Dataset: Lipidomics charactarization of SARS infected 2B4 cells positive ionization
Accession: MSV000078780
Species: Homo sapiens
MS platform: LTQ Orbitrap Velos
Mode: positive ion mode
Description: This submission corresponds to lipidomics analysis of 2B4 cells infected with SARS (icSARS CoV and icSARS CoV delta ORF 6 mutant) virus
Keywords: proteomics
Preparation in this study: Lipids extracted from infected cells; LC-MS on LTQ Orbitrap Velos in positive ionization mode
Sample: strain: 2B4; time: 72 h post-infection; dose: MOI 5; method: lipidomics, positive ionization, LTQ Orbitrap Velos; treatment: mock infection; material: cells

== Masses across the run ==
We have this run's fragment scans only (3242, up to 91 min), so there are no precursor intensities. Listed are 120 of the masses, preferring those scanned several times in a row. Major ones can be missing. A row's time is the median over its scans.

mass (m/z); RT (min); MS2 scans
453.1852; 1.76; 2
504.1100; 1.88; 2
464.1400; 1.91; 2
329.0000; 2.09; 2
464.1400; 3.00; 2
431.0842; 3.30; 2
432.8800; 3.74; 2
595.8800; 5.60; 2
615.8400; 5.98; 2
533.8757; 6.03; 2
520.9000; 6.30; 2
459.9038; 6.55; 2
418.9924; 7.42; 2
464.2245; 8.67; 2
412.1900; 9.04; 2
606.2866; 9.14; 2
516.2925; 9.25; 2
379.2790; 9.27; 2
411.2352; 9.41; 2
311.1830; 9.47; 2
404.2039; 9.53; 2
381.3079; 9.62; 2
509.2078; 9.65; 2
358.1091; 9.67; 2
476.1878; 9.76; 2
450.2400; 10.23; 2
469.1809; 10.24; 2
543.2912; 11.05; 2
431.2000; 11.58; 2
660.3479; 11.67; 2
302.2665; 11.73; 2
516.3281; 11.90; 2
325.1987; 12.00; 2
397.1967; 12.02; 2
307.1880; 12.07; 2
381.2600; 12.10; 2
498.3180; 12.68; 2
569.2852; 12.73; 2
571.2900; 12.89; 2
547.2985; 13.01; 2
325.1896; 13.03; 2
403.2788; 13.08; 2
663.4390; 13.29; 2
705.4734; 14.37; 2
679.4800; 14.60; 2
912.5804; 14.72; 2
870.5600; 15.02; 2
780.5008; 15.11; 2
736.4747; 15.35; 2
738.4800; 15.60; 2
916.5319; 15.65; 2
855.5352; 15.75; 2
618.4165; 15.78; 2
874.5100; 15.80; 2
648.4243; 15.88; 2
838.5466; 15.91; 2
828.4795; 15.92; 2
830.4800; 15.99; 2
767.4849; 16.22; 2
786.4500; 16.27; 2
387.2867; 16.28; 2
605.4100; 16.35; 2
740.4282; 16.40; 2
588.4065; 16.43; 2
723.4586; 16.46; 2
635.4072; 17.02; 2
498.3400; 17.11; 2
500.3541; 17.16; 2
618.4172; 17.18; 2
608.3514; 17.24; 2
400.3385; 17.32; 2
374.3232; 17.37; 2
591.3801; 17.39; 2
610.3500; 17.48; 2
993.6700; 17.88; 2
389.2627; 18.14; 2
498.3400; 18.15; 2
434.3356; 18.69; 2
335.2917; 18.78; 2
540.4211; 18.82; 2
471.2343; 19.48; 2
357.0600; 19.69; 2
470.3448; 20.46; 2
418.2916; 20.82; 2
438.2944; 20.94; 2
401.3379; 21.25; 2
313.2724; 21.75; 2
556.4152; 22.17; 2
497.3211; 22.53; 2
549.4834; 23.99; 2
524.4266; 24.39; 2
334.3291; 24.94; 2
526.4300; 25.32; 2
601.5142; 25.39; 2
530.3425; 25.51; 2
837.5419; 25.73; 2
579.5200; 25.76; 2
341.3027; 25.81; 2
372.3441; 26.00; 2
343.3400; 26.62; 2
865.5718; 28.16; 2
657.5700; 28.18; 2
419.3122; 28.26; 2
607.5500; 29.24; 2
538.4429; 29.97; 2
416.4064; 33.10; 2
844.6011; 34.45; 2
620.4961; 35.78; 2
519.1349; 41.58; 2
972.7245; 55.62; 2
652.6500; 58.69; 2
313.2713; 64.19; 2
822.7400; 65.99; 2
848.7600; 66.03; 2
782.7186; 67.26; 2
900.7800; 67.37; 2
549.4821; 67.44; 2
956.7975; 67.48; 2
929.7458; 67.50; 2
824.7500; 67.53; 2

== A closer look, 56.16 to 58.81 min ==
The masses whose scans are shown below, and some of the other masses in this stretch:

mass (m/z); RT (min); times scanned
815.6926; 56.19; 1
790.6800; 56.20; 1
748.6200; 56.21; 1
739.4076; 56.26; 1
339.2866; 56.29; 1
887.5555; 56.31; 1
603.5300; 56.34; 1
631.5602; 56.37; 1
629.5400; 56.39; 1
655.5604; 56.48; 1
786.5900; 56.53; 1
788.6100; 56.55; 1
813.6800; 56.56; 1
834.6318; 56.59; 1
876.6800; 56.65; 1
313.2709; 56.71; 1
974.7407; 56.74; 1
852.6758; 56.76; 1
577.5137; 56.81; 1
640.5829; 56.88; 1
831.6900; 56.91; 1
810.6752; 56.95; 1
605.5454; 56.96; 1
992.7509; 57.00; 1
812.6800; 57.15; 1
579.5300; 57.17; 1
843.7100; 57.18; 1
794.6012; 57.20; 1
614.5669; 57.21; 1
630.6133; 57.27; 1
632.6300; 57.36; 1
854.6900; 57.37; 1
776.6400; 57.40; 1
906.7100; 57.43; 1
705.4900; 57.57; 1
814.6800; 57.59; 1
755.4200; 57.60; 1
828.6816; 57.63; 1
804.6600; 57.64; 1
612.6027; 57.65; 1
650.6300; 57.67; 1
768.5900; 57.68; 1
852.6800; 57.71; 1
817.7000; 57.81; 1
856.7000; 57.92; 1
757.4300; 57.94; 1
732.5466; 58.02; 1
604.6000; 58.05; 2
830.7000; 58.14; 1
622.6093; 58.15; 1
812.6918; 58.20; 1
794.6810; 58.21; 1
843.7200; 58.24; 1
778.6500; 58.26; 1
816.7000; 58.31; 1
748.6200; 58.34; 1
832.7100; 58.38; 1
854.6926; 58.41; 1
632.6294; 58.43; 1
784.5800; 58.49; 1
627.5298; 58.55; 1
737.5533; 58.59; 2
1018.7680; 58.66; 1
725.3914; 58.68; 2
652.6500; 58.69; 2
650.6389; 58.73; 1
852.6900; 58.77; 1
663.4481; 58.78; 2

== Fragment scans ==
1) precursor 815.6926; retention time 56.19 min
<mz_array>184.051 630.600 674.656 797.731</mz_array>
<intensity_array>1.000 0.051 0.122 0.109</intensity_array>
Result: Likely the lipid SM 42:1;O2 (C47H95N2O6P, [M+H]+). Confidence 0.72.

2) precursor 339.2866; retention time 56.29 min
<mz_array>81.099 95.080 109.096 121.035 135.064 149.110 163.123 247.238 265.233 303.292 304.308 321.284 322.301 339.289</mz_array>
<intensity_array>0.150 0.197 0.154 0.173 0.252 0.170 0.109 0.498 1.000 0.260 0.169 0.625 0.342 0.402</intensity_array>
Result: Ion formula C21H39O3+; adduct and structure open. A better scan would help confirm this. Some main peaks are unassigned, so the spectrum may be mixed.

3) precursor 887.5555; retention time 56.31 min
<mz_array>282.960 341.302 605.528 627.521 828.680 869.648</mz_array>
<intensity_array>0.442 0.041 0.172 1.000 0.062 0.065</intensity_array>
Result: C47H84O13P+; most likely C47H83O13P as [M+H]+. No structure assigned. Confidence 0.79.
Peaks:
  341.302 = C21H41O3+

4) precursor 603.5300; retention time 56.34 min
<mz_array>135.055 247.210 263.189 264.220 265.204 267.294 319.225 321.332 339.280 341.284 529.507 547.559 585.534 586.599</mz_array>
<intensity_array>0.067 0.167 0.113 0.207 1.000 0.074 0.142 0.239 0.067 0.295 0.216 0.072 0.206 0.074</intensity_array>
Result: Tentative composition C39H71O4+.

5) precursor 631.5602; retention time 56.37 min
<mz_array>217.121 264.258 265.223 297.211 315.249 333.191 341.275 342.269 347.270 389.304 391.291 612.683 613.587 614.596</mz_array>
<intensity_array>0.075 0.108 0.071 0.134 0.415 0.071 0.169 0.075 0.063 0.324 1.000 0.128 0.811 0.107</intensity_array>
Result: Tentative composition C41H75O4+. A better scan would help confirm this.

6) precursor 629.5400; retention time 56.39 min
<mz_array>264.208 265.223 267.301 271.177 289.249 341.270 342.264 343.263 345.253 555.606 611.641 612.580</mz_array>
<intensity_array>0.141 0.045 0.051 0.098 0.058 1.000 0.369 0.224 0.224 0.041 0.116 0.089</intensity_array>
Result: Candidate ion formulas, none certain: C36H73N2O6+, score 0.26.

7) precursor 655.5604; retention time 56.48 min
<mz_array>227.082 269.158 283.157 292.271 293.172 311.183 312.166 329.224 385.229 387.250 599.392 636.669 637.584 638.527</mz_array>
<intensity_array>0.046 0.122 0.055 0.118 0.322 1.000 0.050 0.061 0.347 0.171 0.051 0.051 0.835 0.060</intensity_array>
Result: Ion formula C43H75O4+; adduct and structure open. A better scan would help confirm this. Some main peaks are unassigned, so the spectrum may be mixed.

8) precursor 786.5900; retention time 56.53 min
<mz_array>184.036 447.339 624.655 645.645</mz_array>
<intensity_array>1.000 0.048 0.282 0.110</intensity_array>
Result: Tentative composition C44H85NO8P+. Confidence 0.73. Class: Glycerophospholipids. A better scan would help confirm this.
Peaks:
  184.036 = C4H11NO5P+

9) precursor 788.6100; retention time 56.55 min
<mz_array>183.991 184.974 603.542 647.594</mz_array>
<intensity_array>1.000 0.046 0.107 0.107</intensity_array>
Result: Tentative composition C44H87NO8P+. A better scan would help confirm this. Confidence 0.65.
Peaks:
  183.991 = C7H5O4P+•
  647.594 = C42H79O4+

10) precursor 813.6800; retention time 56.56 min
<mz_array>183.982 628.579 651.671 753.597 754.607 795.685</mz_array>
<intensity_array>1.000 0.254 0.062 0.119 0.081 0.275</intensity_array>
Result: Tentative composition C47H94N2O6P+. A better scan would help confirm this. Some main peaks are unassigned, so the spectrum may be mixed.

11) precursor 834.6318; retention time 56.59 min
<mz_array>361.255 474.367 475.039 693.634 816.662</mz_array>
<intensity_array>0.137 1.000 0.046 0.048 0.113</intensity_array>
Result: Ion formula C49H89NO7P+; adduct and structure open. Confidence 0.91. Class: Glycerophospholipids. A better scan would help confirm this.
Peaks:
  474.367 = C26H53NO4P+

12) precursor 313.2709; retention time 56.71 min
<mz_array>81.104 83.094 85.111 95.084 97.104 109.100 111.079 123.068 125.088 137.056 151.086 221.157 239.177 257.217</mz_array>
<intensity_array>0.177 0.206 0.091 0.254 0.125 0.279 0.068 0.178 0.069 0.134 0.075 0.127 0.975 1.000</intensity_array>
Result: Ion formula C19H37O3+; adduct and structure open. A better scan would help confirm this. Some main peaks are unassigned, so the spectrum may be mixed.

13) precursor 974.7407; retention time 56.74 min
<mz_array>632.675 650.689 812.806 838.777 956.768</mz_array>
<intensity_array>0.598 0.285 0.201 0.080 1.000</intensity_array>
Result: Tentative composition C54H104NO13+. A better scan would help confirm this. Some main peaks are unassigned, so the spectrum may be mixed.

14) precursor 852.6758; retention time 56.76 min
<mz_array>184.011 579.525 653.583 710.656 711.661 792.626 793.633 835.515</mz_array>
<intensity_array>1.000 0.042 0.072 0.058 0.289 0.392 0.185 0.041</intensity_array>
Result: C50H95NO7P+; most likely C50H94NO7P as [M+H]+. No structure assigned. Confidence 0.91. Class: Glycerophospholipids. A better scan would help confirm this.
Peaks:
  653.583 = C44H77O3+
  710.656 = C44H89NO3P+
  711.661 = C48H87O3+
  793.633 = C47H88NO6P+•

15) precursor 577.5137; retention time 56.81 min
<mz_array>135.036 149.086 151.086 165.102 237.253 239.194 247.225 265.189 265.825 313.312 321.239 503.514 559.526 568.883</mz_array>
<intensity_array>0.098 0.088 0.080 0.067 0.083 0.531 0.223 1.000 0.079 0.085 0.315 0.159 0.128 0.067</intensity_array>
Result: Tentative composition C37H69O4+. A better scan would help confirm this.

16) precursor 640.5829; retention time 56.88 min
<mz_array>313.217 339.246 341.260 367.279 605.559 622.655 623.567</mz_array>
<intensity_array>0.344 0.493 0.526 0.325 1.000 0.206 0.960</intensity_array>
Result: Ion formula C39H78NO5+; adduct and structure open. A better scan would help confirm this. Some main peaks are unassigned, so the spectrum may be mixed.

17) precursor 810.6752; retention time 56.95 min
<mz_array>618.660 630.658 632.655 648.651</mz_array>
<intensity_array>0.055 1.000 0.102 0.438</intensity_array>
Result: Tentative composition C48H92NO8+. A better scan would help confirm this.

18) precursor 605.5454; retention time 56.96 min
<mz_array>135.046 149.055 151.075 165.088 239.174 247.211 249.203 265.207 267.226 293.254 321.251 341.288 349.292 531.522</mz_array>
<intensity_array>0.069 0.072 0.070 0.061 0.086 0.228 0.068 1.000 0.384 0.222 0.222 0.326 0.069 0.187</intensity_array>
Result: Ion formula C39H73O4+; adduct and structure open. A better scan would help confirm this.

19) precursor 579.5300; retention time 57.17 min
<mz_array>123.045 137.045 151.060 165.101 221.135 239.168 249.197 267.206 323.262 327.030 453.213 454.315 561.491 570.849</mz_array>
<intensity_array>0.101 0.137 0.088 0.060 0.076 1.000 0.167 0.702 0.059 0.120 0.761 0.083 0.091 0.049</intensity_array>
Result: Ion formula C37H71O4+; adduct and structure open. A better scan would help confirm this.

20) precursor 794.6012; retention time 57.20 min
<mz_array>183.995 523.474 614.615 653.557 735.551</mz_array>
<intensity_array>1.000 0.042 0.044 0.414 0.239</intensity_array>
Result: Tentative composition C46H85NO7P+. A better scan would help confirm this.

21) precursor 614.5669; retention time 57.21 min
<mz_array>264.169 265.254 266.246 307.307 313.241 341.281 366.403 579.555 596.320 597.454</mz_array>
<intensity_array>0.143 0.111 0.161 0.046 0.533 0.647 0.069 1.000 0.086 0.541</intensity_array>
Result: Tentatively the lipid Cer 37:0;O4 (C37H75NO5, [M+H]+).

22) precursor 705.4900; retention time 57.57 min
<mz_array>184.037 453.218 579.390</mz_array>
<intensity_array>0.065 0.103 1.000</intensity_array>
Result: Tentative composition C45H70O4P+. A better scan would help confirm this. Confidence 0.62.
Chance of each structure for C45H69O4P [M+H]+:
  tris(2-nonylphenyl) phosphate, CCCCCCCCCc1ccccc1OP(=O)(Oc1ccccc1CCCCCCCCC)Oc1ccccc1CCCCCCCCC 0.23
  not listed 0.77
Peaks:
  453.218 = C27H34O4P+
  579.390 = C37H56O3P+

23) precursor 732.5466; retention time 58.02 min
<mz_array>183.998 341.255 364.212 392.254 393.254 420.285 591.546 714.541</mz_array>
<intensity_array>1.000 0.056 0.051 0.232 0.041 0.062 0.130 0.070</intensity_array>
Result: Candidate ion formulas, none certain: C40H79NO8P+, score 0.46.

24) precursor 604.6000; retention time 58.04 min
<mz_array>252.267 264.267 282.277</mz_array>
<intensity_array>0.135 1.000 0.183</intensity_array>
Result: Lipid: Cer 18:1;O2/22:0 (C40H79NO3, [M+H-H2O]+). Double-bond positions are not determined.
Peaks:
  252.267 = C17H34N+
  264.267 = C18H34N+
  282.277 = C18H36NO+

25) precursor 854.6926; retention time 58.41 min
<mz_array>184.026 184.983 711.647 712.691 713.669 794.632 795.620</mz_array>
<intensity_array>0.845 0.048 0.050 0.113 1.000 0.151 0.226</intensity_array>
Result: C50H97NO7P+; most likely C50H96NO7P as [M+H]+. No structure assigned. A better scan would help confirm this. Confidence 0.77.
Peaks:
  184.026 = C8H9O3P+•
  184.983 = C3H6O7P+
  712.691 = C48H90NO2+
  794.632 = C47H89NO6P+ (C3H8O lost)
  795.620 = C47H88O7P+ (C3H9N lost)

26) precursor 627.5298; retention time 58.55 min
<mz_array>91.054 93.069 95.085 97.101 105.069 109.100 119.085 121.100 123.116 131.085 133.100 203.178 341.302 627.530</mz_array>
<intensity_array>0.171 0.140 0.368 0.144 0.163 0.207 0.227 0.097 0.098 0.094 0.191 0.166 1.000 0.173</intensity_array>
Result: C41H71O4+; most likely C41H72O5 as [M+H-H2O]+. No structure assigned. Confidence 0.95. Class: Glycerolipids.
Peaks:
  91.054 = C7H7+
  93.069 = C7H9+
  95.085 = C7H11+
  97.101 = C7H13+
  105.069 = C8H9+
  109.100 = C8H13+
  119.085 = C9H11+
  121.100 = C9H13+
  123.116 = C9H15+
  131.085 = C10H11+
  133.100 = C10H13+
  203.178 = C15H23+
  341.302 = C21H41O3+
  627.530 = precursor

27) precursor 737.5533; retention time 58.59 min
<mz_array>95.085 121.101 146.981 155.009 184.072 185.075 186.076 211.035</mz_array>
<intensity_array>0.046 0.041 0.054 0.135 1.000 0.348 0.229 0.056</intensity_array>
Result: Likely the lipid SM 37:5;O2 (C42H77N2O6P, [M+H]+). Confidence 0.76.
Peaks:
  95.085 = C7H11+
  121.101 = C9H13+
  155.009 = C3H8O5P+
  184.072 = C5H15NO4P+
  211.035 = C6H12O6P+

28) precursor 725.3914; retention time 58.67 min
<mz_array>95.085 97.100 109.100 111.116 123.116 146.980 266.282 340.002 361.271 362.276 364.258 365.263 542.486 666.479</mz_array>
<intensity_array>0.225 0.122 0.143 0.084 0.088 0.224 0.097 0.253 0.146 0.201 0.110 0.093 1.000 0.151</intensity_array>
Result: Low-mass fragments fit 123.116 C9H15+, 111.116 C8H15+, 109.100 C8H13+, 97.100 C7H13+, 95.085 C7H11+.

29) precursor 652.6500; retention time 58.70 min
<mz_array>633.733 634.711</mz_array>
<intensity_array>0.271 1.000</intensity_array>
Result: Reads as inorganic or metal-containing ion. Confidence 0.65.

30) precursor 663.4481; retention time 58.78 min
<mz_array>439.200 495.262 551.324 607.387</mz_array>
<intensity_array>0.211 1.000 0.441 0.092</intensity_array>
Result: Putatively Tris(2,4-di-tert-butylphenyl)phosphate (C42H63O4P, [M+H]+): CC(C)(C)c1ccc(OP(=O)(Oc2ccc(C(C)(C)C)cc2C(C)(C)C)Oc2ccc(C(C)(C)C)cc2C(C)(C)C)c(C(C)(C)C)c1 No standard was run, so an isomer is possible. (Organic acids and derivatives / Organic phosphoric acids and derivatives).
Peaks:
  439.200 = C26H32O4P+
  495.262 = C30H40O4P+
  551.324 = C34H48O4P+
  607.387 = C38H56O4P+ (C4H8 lost)

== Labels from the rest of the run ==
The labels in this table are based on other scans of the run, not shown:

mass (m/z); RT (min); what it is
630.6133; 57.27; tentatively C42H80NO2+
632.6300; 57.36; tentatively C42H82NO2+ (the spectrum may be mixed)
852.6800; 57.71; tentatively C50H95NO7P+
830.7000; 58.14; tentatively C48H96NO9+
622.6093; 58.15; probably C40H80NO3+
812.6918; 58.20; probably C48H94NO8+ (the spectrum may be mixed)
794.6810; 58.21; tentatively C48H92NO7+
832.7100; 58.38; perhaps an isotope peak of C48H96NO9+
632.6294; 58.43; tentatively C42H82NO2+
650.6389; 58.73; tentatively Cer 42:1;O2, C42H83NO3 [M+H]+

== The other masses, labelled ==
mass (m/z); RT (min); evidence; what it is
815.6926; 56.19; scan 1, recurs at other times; likely SM 42:1;O2, C47H95N2O6P [M+H]+ (perhaps background, or a peak's tail)
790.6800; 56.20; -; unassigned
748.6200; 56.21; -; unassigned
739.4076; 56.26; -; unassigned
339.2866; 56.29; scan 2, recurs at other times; probably C21H39O3+ (the spectrum may be mixed) (perhaps background, or a peak's tail)
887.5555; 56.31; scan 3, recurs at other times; probably C47H83O13P [M+H]+ (perhaps background, or a peak's tail)
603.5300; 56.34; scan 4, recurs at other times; tentatively C39H71O4+ (perhaps background, or a peak's tail)
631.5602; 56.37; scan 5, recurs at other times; tentatively C41H75O4+ (perhaps background, or a peak's tail)
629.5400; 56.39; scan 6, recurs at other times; unassigned (perhaps background, or a peak's tail)
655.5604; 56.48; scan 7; probably C43H75O4+ (the spectrum may be mixed)
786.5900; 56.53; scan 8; tentatively C44H85NO8P+
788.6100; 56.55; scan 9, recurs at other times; tentatively C44H87NO8P+ (perhaps background, or a peak's tail)
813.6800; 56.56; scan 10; tentatively C47H94N2O6P+ (the spectrum may be mixed)
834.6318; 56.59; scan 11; probably C49H89NO7P+
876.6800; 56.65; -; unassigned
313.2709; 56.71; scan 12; probably C19H37O3+ (the spectrum may be mixed)
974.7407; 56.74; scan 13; tentatively C54H104NO13+ (the spectrum may be mixed)
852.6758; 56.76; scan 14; probably C50H94NO7P [M+H]+
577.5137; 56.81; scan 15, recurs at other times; tentatively C37H69O4+ (perhaps background, or a peak's tail)
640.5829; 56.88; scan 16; probably C39H78NO5+ (the spectrum may be mixed)
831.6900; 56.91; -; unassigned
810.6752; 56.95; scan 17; tentatively C48H92NO8+
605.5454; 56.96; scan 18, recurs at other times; probably C39H73O4+ (perhaps background, or a peak's tail)
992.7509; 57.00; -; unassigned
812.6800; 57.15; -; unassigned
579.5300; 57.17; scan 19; probably C37H71O4+
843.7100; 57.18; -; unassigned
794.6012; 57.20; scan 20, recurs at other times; tentatively C46H85NO7P+ (perhaps background, or a peak's tail)
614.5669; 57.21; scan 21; tentatively Cer 37:0;O4, C37H75NO5 [M+H]+
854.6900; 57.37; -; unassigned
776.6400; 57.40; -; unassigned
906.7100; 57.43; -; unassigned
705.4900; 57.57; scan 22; tentatively C45H70O4P+
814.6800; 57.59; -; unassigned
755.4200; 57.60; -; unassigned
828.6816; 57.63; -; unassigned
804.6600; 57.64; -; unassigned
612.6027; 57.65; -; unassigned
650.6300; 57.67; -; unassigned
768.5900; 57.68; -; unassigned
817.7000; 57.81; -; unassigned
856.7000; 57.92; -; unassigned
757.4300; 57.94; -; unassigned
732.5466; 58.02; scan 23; unassigned
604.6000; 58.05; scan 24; Cer 18:1;O2/22:0, C40H79NO3 [M+H-H2O]+
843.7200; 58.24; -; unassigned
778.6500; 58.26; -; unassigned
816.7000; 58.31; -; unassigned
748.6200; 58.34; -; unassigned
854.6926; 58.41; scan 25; probably C50H96NO7P [M+H]+
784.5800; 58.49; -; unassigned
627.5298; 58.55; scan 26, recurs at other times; probably C41H72O5 [M+H-H2O]+ (perhaps background, or a peak's tail)
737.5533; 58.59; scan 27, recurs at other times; likely SM 37:5;O2, C42H77N2O6P [M+H]+ (perhaps background, or a peak's tail)
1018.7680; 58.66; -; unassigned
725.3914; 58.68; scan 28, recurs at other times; unassigned (perhaps background, or a peak's tail)
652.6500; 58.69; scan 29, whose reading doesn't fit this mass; unassigned
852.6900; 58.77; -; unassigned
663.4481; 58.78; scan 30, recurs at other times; putatively Tris(2,4-di-tert-butylphenyl)phosphate, C42H63O4P [M+H]+, usually a lab contaminant (perhaps background, or a peak's tail)